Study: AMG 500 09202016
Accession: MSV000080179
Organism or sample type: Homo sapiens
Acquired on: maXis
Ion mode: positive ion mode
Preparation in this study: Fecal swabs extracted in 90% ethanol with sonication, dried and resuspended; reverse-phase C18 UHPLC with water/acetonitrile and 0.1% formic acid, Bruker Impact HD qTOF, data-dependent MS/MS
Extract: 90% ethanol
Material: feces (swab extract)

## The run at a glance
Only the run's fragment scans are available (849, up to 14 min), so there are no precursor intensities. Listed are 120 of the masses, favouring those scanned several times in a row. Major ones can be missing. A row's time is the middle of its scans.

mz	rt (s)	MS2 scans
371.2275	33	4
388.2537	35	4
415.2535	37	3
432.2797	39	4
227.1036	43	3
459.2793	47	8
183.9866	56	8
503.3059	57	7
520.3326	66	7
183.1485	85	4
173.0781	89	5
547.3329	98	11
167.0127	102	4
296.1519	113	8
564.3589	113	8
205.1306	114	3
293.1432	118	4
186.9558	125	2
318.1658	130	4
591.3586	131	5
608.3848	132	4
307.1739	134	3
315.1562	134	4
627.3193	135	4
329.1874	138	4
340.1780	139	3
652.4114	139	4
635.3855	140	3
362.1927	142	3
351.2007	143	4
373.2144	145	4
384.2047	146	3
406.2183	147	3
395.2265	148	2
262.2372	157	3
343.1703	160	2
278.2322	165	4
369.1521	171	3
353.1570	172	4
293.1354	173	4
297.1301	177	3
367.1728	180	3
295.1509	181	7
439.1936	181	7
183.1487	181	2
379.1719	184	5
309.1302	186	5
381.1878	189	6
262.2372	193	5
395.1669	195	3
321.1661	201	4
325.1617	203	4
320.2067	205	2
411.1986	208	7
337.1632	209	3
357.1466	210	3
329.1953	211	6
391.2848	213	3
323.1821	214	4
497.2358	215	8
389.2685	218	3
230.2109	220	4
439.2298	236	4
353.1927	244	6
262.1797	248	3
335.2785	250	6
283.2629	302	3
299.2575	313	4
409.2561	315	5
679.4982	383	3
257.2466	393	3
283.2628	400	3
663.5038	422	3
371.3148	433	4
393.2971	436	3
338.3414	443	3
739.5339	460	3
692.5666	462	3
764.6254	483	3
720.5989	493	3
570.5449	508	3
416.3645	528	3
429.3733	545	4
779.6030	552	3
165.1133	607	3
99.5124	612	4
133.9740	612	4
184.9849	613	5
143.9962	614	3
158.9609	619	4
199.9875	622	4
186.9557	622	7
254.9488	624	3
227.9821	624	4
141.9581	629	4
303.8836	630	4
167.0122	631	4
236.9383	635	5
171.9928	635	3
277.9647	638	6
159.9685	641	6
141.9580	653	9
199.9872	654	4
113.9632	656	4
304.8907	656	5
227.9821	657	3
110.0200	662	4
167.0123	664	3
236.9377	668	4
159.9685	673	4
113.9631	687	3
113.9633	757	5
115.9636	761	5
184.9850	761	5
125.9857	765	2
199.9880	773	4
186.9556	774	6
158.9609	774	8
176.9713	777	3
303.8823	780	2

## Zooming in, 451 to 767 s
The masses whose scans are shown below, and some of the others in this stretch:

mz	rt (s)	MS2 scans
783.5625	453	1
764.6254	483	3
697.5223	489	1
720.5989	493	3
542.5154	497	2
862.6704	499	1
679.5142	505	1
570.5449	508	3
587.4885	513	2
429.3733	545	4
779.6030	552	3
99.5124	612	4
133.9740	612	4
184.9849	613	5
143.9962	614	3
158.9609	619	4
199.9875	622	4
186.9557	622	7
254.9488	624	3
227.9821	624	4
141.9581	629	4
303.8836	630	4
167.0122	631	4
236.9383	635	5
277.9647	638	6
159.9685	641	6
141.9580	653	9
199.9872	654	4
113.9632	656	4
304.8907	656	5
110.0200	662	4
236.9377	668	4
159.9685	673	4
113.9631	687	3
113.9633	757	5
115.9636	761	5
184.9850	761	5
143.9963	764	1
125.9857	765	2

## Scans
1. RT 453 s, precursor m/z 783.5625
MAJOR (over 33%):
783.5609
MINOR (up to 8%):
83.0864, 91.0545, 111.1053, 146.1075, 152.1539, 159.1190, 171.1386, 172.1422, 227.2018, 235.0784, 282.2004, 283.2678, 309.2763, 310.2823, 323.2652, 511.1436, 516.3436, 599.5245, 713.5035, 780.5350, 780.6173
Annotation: No confident formula. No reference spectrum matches.

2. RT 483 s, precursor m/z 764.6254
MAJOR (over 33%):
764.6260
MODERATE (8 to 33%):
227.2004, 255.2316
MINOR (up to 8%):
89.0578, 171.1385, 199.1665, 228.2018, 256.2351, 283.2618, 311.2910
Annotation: Ion formula probably C42H86NO10+. Another ion of the same compound would help confirm this.
Annotated peaks: 171.1385 C10H19O2+; 227.2004 C14H27O2+; 255.2316 C16H31O2+; 283.2618 C18H35O2+; 764.6260 C42H86NO10+ (precursor)

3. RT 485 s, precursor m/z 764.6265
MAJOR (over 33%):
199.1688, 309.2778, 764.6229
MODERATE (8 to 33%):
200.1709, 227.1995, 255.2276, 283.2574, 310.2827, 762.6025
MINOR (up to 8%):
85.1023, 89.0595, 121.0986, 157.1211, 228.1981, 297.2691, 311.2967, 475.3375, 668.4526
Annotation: Ion formula probably C42H86NO10+. Another ion of the same compound would help confirm this.
Annotated peaks: 157.1211 C9H17O2+; 199.1688 C12H23O2+; 227.1995 C14H27O2+; 309.2778 C20H37O2+; 764.6229 C42H86NO10+ (precursor)

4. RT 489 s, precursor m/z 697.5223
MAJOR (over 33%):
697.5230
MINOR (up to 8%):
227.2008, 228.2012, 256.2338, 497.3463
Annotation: C38H74NaO9+; most likely C38H74O9 as [M+Na]+. No structure assigned. Another ion of the same compound would help confirm this.
Annotated peaks: 227.2008 C14H27O2+; 497.3463 C26H50NaO7+; 697.5230 C38H74NaO9+ (precursor)

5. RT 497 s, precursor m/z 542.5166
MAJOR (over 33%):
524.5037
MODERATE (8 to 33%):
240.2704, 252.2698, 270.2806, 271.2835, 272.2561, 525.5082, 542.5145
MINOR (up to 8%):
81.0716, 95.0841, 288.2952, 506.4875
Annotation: A weak lead: Cer 33:0;O3, C33H67NO4, [M+H]+. This scan alone may not settle the call.
Annotated peaks: 252.2698 C17H34N+; 524.5037 C33H66NO3+ (H2O lost); 542.5145 C33H68NO4+ (precursor)

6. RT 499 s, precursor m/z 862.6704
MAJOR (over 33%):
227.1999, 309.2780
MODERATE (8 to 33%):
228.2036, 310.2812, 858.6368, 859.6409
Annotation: Ion formula probably C58H88NO4+. Another ion of the same compound would help confirm this.
Annotated peaks: 227.1999 C14H27O2+; 309.2780 C20H37O2+

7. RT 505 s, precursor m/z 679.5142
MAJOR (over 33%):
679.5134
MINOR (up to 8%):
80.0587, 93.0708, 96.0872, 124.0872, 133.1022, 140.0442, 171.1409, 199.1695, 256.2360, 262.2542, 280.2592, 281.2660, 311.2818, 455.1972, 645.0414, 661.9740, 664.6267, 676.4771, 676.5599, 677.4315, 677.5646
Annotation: No confident formula. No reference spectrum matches.

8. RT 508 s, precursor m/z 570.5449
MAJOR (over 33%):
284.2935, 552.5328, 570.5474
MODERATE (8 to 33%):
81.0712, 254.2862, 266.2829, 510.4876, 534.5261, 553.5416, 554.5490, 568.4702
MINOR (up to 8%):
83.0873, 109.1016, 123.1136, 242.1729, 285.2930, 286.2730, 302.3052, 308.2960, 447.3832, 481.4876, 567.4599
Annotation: A weak lead: Cer 35:0;O3, C35H71NO4, [M+H]+.
Annotated peaks: 109.1016 C8H13+; 266.2829 C18H36N+; 284.2935 C18H38NO+; 286.2730 C17H36NO2+; 302.3052 C18H40NO2+; 308.2960 C20H38NO+; 510.4876 C32H64NO3+ (C3H8O lost); 534.5261 C35H68NO2+ (2 H2O lost); 552.5328 C35H70NO3+ (H2O lost); 570.5474 C35H72NO4+ (precursor)

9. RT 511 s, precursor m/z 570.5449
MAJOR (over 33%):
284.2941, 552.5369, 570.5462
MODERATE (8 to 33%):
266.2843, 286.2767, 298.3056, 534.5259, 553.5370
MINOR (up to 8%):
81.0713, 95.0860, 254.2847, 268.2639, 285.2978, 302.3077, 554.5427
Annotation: A weak lead: Cer 35:0;O3, C35H71NO4, [M+H]+.
Annotated peaks: 95.0860 C7H11+; 254.2847 C17H36N+; 266.2843 C18H36N+; 268.2639 C17H34NO+; 284.2941 C18H38NO+; 534.5259 C35H68NO2+ (2 H2O lost); 552.5369 C35H70NO3+ (H2O lost); 570.5462 C35H72NO4+ (precursor)

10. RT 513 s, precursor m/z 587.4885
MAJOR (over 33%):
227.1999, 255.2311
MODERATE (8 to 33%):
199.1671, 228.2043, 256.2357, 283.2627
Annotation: Ion formula probably C34H67O7+.
Annotated peaks: 227.1999 C14H27O2+; 255.2311 C16H31O2+; 283.2627 C18H35O2+

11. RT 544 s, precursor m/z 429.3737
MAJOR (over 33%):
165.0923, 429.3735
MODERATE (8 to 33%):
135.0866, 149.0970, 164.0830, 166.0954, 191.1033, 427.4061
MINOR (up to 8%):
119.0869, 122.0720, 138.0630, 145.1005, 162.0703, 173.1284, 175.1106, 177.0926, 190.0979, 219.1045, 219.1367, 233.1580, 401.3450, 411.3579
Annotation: Ion formula C29H49O2+; adduct and structure open. This scan alone may not settle the call.

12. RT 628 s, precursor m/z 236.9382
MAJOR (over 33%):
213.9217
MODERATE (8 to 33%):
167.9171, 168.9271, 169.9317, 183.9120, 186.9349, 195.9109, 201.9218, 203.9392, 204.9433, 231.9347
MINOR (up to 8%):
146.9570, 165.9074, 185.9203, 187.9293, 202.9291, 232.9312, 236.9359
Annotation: Likely inorganic or metal-containing ion. This scan alone may not settle the call.

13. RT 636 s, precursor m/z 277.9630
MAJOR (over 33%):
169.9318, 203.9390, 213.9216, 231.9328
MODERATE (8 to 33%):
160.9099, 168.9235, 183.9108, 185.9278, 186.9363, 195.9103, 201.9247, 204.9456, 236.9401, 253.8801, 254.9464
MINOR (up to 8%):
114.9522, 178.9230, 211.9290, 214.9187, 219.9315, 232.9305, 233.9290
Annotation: Likely inorganic or metal-containing ion.

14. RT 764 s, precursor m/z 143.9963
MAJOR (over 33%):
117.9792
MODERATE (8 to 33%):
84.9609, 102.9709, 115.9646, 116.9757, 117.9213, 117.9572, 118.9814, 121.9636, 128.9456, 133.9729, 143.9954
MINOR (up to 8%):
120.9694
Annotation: Likely inorganic or metal-containing ion.

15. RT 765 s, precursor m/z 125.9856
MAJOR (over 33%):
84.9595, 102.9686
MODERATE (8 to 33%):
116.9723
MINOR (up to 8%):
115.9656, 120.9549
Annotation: Probably not a sample metabolite as such: calcium adduct ion, CaC3H4NO2+.

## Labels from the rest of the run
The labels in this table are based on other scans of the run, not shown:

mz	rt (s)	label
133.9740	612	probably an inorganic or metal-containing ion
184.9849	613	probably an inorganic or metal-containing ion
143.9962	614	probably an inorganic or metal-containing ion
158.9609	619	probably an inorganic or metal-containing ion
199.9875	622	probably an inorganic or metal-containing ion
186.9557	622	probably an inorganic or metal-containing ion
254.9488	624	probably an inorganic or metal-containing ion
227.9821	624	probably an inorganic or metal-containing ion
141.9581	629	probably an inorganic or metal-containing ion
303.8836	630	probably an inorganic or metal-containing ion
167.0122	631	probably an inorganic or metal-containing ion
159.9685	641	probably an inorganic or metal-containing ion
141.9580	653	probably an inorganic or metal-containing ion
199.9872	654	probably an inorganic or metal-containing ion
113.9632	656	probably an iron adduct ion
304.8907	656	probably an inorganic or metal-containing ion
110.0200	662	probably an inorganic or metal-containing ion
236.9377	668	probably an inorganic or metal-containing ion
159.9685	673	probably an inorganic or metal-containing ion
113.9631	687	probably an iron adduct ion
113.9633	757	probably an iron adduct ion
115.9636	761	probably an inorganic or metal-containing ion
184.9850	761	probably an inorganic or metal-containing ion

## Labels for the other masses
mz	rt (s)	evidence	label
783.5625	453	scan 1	unknown
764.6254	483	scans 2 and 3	tentatively C42H86NO10+
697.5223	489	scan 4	probably C38H74O9 [M+Na]+
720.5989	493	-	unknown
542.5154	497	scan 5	tentatively Cer 33:0;O3, C33H67NO4 [M+H]+
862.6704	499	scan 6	tentatively C58H88NO4+
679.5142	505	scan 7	unknown
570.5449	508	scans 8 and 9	tentatively Cer 35:0;O3, C35H71NO4 [M+H]+
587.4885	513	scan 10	tentatively C34H67O7+
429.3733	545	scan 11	probably C29H49O2+
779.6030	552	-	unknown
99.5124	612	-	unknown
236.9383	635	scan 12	probably an inorganic or metal-containing ion
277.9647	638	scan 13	probably an inorganic or metal-containing ion
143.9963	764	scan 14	probably an inorganic or metal-containing ion
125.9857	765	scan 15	probably a calcium adduct ion